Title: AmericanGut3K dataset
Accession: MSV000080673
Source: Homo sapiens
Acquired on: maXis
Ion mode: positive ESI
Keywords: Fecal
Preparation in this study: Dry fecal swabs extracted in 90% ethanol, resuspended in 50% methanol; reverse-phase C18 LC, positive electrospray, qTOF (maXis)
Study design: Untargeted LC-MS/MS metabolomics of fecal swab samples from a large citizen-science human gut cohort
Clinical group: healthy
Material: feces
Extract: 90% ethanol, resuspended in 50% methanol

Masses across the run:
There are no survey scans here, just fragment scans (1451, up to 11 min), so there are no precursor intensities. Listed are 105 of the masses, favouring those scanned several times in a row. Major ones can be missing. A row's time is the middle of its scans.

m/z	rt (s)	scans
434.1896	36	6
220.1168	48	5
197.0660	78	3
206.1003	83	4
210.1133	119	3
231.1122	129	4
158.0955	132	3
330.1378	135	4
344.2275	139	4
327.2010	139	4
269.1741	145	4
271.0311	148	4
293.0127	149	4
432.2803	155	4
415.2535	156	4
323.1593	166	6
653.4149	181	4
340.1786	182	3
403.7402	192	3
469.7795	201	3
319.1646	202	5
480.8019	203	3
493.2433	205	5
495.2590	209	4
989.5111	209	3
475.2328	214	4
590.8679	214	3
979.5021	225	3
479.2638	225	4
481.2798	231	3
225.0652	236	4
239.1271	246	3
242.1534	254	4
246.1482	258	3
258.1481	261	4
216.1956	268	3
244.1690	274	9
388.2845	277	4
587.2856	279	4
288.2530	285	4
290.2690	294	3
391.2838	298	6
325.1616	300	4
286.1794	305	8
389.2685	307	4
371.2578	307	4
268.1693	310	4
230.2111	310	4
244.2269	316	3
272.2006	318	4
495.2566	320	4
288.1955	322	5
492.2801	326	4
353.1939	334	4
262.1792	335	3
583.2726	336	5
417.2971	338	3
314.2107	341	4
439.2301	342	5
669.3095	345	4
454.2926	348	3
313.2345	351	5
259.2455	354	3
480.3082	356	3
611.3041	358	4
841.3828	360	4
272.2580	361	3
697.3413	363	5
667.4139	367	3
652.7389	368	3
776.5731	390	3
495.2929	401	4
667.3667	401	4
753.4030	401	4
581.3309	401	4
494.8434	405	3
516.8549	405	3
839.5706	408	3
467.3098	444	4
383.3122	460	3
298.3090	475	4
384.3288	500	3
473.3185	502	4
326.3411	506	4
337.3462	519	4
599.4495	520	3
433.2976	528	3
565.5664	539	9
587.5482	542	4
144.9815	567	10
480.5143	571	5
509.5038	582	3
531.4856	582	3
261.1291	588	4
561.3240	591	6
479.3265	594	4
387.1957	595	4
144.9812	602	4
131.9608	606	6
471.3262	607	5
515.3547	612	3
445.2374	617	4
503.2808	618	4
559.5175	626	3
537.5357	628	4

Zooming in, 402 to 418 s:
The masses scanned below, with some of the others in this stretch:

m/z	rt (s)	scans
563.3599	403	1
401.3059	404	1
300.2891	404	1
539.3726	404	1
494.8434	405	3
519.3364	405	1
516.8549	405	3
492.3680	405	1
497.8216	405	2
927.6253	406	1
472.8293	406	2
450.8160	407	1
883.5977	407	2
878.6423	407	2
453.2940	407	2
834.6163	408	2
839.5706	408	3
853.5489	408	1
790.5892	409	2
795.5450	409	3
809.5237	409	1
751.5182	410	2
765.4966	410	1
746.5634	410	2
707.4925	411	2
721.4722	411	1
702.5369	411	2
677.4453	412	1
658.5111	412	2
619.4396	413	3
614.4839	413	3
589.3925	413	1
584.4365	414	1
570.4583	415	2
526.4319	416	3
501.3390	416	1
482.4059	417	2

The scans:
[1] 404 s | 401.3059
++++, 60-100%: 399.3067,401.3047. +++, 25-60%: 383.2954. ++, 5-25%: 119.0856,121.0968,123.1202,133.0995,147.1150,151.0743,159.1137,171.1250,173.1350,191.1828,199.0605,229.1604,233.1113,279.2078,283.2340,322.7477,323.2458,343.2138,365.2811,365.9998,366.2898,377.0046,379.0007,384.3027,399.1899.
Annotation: Ion formula C26H41O3+; adduct and structure open. This scan alone may not settle the call.

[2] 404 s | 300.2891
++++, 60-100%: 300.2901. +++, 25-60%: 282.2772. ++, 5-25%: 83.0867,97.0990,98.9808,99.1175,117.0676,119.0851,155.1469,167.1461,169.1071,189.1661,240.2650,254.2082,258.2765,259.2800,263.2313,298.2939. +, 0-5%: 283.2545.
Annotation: Ion formula C18H38NO2+; adduct and structure open.

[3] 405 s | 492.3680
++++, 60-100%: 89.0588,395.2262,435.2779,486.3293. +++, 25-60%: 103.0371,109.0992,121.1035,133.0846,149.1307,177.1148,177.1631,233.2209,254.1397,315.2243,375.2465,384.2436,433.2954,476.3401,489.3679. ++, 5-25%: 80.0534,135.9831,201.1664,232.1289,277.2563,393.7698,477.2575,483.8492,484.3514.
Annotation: Best ion formula, uncertain: C29H50NO5+. Much of the strong signal is not assigned to this ion.

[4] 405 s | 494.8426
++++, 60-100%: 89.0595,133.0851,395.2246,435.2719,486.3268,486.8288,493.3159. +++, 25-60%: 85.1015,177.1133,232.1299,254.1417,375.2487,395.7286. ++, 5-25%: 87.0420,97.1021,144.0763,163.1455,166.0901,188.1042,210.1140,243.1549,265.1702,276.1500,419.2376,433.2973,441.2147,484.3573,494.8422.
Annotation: Fragments with one fitting formula: 89.0595 C4H9O2+, 85.1015 C6H13+. Commonly read as 89.0595 (polyethylene glycol unit), though other structures fit.

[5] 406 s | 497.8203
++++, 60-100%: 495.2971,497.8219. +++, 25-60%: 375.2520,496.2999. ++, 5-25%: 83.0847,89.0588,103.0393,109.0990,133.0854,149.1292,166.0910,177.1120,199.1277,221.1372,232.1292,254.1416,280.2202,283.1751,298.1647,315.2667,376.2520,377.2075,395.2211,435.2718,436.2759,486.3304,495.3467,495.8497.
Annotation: Fragments with one fitting formula: 133.0854 C6H13O3+, 89.0588 C4H9O2+, 83.0847 C6H11+. Commonly read as 89.0588 (polyethylene glycol unit), though other structures fit.

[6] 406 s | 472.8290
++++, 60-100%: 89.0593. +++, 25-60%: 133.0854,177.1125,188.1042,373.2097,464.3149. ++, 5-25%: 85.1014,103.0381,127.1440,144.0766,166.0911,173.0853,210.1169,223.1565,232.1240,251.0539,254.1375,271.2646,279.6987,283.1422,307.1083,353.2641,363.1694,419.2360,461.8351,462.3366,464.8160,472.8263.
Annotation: Fragments with one fitting formula: 133.0854 C6H13O3+, 103.0381 C4H7O3+, 89.0593 C4H9O2+, 85.1014 C6H13+. Commonly read as 133.0854 (polyethylene glycol unit), 89.0593 (polyethylene glycol unit), though other structures fit.

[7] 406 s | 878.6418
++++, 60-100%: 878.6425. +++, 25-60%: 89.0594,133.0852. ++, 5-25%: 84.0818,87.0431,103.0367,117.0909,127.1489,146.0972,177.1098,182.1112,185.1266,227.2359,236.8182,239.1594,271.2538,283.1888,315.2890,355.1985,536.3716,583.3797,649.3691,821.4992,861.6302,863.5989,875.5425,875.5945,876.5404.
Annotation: Best ion formula, uncertain: C43H92NO16+. This scan alone may not settle the call.

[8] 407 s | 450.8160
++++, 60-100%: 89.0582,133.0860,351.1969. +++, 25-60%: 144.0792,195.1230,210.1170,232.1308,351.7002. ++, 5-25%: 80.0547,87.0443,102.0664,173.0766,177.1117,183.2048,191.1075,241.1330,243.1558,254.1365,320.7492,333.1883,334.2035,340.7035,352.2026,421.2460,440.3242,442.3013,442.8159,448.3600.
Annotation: Fragments with one fitting formula: 133.0860 C6H13O3+, 87.0443 C4H7O2+. Commonly read as 133.0860 (polyethylene glycol unit), though other structures fit.

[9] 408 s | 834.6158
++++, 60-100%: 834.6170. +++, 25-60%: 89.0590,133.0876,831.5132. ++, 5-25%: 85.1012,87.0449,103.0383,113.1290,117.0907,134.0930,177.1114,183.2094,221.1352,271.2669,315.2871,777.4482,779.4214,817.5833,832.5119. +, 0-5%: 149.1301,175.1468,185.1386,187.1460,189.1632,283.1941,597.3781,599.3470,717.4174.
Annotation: Fragments with one fitting formula: 117.0907 C6H13O2+, 103.0383 C4H7O3+, 89.0590 C4H9O2+, 85.1012 C6H13+. Commonly read as 89.0590 (polyethylene glycol unit), though other structures fit.

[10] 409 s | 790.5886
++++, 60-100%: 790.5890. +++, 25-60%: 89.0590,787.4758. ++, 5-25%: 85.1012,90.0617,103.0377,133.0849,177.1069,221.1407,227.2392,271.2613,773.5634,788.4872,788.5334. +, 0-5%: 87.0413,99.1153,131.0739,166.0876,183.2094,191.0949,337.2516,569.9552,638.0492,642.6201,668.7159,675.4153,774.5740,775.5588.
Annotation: Best ion formula, uncertain: C39H84NO14+. This scan alone may not settle the call.

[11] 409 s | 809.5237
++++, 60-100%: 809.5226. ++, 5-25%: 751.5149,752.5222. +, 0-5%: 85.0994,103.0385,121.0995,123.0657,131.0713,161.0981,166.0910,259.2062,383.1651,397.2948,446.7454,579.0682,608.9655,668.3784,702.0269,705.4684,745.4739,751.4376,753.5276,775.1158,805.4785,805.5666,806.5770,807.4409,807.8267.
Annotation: [M+Na]+ of C39H78O15; a weak lead is CCCCCCCCCCCCCOCCOCCOCCOCCOCCOCCOCCOCCOCCOCCOCCOCCOCC(=O)O or something close to it. This scan alone may not settle the call.
Fragment ions:
103.0385: C4H7O3+
397.2948: C23H41O5+
809.5226: C39H78NaO15+ (precursor)

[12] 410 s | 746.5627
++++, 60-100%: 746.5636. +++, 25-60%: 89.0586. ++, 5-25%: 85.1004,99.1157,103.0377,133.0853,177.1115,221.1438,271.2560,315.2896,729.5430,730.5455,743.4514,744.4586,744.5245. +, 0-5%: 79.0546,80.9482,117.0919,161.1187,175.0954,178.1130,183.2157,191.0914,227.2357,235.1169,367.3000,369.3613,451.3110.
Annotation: C37H80NO13+; most likely C37H76O13 as [M+NH4]+. No structure assigned.
Fragment ions:
79.0546: C6H7+
85.1004: C6H13+
89.0586: C4H9O2+
99.1157: C7H15+
103.0377: C4H7O3+
133.0853: C6H13O3+
175.0954: C8H15O4+
177.1115: C8H17O4+
191.0914: C8H15O5+
227.2357: C15H31O+
235.1169: C10H19O6+
315.2896: C22H37N+•
746.5636: C37H80NO13+ (precursor)
Chance of each structure for C37H76O13 [M+NH4]+:
CCCCCCCCCCCCCOCCOCCOCCOCCOCCOCCOCCOCCOCCOCCOCCOCCO: 21%
not listed: 79%

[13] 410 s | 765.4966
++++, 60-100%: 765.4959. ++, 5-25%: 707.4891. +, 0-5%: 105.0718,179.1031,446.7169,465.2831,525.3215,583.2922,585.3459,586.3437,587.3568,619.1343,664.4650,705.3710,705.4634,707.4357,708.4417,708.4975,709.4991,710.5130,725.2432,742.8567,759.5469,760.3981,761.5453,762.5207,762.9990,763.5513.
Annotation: C37H74NaO14+; most likely C37H74O14 as [M+Na]+. No structure assigned. Another ion of the same compound would help confirm this.
Fragment ions:
179.1031: C9H16NaO2+
583.2922: C24H48NaO14+ (loss of C13H26)
585.3459: C27H53O13+ (loss of C10H21NaO)
765.4959: C37H74NaO14+ (precursor)

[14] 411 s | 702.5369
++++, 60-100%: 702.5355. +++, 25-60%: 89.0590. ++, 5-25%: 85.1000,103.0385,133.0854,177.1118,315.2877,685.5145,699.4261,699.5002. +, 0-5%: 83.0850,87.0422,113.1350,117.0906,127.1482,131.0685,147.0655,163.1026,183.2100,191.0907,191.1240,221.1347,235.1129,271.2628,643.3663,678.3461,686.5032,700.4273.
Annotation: [M+NH4]+ of C35H72O12; a weak lead is CCCCCCCCCCCCCOCCOCCOCCOCCOCCOCCOCCOCCOCCOCCOCCO or something close to it.
Fragment ions:
83.0850: C6H11+
85.1000: C6H13+
89.0590: C4H9O2+
103.0385: C4H7O3+
117.0906: C6H13O2+
127.1482: C9H19+
133.0854: C6H13O3+
147.0655: C6H11O4+
177.1118: C8H17O4+
183.2100: C13H27+
191.0907: C8H15O5+
271.2628: C17H35O2+
315.2877: C19H39O3+
686.5032: C34H72NO12+ (loss of CH4)
702.5355: C35H76NO12+ (precursor)
Chance of each structure for C35H72O12 [M+NH4]+:
CCCCCCCCCCCCCOCCOCCOCCOCCOCCOCCOCCOCCOCCOCCOCCO: 41%
CC(C)CCCCCCCCCCOCCOCCOCCOCCOCCOCCOCCOCCOCCOCCOCCO: 7%
not listed: 52%

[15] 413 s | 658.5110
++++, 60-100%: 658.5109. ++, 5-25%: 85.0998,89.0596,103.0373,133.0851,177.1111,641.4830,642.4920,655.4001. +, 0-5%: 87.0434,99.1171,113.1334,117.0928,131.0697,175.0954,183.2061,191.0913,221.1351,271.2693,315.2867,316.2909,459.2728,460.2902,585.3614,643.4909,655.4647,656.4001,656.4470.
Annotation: Best ion formula, uncertain: C33H72NO11+. This scan alone may not settle the call.
Fragment ions:
85.0998: C6H13+
87.0434: C4H7O2+
89.0596: C4H9O2+
99.1171: C7H15+
131.0697: C6H11O3+
133.0851: C6H13O3+
175.0954: C8H15O4+
177.1111: C8H17O4+
191.0913: C8H15O5+
315.2867: C19H39O3+
641.4830: C33H69O11+ (loss of NH3)
658.5109: C33H72NO11+ (precursor)
Chance of each structure for C33H68O11 [M+NH4]+:
C13-Alcohol-10-ethoxylate, CCCCCCCCCCCCCOCCOCCOCCOCCOCCOCCOCCOCCOCCOCCO: 10%
not listed: 90%

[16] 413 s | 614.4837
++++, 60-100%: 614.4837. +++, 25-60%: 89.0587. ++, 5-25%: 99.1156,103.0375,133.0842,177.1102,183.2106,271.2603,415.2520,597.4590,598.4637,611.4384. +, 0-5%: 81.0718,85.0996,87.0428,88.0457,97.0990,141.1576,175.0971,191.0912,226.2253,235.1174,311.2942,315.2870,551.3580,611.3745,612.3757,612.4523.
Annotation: Best ion formula, uncertain: C31H68NO10+. This scan alone may not settle the call.

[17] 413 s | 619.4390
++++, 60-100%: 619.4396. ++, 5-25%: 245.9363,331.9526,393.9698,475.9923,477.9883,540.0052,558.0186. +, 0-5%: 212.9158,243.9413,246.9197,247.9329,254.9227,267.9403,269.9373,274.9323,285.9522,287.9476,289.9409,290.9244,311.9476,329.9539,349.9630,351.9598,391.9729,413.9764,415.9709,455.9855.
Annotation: Ion formula C31H64NaO10+; adduct and structure open. Another ion of the same compound would help confirm this.

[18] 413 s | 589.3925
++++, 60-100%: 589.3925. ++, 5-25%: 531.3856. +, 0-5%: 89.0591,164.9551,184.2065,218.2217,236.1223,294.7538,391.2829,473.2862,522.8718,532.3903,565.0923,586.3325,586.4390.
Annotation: [M+Na]+ of C29H58O10; a weak lead is CCCCCCCCCCCCCOCCOCCOCCOCCOCCOCCOCCOCC(=O)O or something close to it. Another ion of the same compound would help confirm this.
Fragment ions:
89.0591: C4H9O2+
589.3925: C29H58NaO10+ (precursor)

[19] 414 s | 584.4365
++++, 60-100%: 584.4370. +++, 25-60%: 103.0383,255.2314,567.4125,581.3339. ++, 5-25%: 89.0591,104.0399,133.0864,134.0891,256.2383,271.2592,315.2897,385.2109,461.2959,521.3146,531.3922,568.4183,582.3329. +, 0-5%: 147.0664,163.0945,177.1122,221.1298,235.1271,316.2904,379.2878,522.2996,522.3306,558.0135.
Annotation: Appears at about the same time as scan 18, and together they fit one molecule, C29H58O10, as [M+Na]+ there and [M+NH4]+ here. [M+NH4]+ of C29H58O10; a weak lead is CCCCCCCCCCCCCOCCOCCOCCOCCOCCOCCOCCOCC(=O)O or something close to it.

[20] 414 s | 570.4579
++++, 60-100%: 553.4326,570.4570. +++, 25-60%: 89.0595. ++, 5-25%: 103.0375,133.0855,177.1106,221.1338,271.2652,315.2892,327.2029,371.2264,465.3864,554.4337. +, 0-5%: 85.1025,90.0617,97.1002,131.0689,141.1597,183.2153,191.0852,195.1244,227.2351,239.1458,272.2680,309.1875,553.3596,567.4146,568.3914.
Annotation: Ion formula C29H64NO9+; adduct and structure open. This scan alone may not settle the call.

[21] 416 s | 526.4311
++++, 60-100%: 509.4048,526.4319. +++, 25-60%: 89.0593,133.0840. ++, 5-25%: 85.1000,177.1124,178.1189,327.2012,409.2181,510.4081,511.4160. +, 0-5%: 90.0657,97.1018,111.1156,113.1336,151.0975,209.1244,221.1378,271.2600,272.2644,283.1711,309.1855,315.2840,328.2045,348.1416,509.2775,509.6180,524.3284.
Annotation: Best ion formula, uncertain: C27H60NO8+. Another ion of the same compound would help confirm this.
Fragment ions:
85.1000: C6H13+
327.2012: C14H31O8+ (loss of C13H29N)
509.4048: C27H57O8+ (loss of NH3)
526.4319: C27H60NO8+ (precursor)

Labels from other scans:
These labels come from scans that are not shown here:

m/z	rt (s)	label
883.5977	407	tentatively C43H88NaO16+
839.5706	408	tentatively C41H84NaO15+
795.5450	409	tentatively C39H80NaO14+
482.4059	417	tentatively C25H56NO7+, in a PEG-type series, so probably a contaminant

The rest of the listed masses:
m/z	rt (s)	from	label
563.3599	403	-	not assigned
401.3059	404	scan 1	probably C26H41O3+
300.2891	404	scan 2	probably C18H38NO2+
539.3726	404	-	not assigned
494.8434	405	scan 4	not assigned
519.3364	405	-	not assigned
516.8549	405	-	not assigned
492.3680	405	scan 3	tentatively C29H50NO5+ (the spectrum may be mixed)
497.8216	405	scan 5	not assigned
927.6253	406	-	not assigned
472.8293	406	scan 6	not assigned
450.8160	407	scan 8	not assigned
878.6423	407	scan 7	tentatively C43H92NO16+, in a PEG-type series, so probably a contaminant
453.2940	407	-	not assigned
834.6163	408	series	likely an ethoxylated polymer, one of a series 44.026 Da apart in neutral mass
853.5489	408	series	likely an ethoxylated polymer, one of a series 44.026 Da apart in neutral mass
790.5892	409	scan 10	tentatively C39H84NO14+, in a PEG-type series, so probably a contaminant
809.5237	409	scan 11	tentatively CCCCCCCCCCCCCOCCOCCOCCOCCOCCOCCOCCOCCOCCOCCOCCOCCOCC(=O)O or an isomer, C39H78O15 [M+Na]+, usually a lab contaminant
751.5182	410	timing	probably [M+Na]+ of the molecule that gives 746.5634 (C37H76O13), in a PEG-type series, so probably a contaminant
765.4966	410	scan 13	probably C37H74O14 [M+Na]+, in a PEG-type series, so probably a contaminant
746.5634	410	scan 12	probably C37H76O13 [M+NH4]+, in a PEG-type series, so probably a contaminant
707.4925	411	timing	probably [M+Na]+ of the molecule that gives 702.5369 (C35H72O12), usually a lab contaminant
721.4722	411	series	likely an ethoxylated polymer, one of a series 44.026 Da apart in neutral mass
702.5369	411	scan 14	tentatively CCCCCCCCCCCCCOCCOCCOCCOCCOCCOCCOCCOCCOCCOCCOCCO or an isomer, C35H72O12 [M+NH4]+, usually a lab contaminant
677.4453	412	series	likely an ethoxylated polymer, one of a series 44.026 Da apart in neutral mass
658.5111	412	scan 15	tentatively C33H72NO11+, in a PEG-type series, so probably a contaminant
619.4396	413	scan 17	probably C31H64NaO10+
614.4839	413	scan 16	tentatively C31H68NO10+, in a PEG-type series, so probably a contaminant
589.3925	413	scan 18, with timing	probably [M+Na]+ of the molecule that gives 584.4365 (tentatively CCCCCCCCCCCCCOCCOCCOCCOCCOCCOCCOCCOCC(=O)O or an isomer), usually a lab contaminant
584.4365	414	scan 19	tentatively CCCCCCCCCCCCCOCCOCCOCCOCCOCCOCCOCCOCC(=O)O or an isomer, C29H58O10 [M+NH4]+, usually a lab contaminant
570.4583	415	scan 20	probably C29H64NO9+, in a PEG-type series, so probably a contaminant
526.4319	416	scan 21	tentatively C27H60NO8+, in a PEG-type series, so probably a contaminant
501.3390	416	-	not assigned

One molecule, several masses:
- At 410 s, 2 masses probably come from one molecule, C37H76O13, in a PEG-type series, so probably a contaminant: 746.5634 [M+NH4]+ and 751.5182 [M+Na]+.
- At 411 s, 2 masses probably come from one molecule, tentatively CCCCCCCCCCCCCOCCOCCOCCOCCOCCOCCOCCOCCOCCOCCOCCO or an isomer (C35H72O12), usually a lab contaminant: 702.5369 [M+NH4]+ and 707.4925 [M+Na]+.
- At 414 s, 2 masses probably come from one molecule, tentatively CCCCCCCCCCCCCOCCOCCOCCOCCOCCOCCOCCOCC(=O)O or an isomer (C29H58O10), usually a lab contaminant: 584.4365 [M+NH4]+ and 589.3925 [M+Na]+.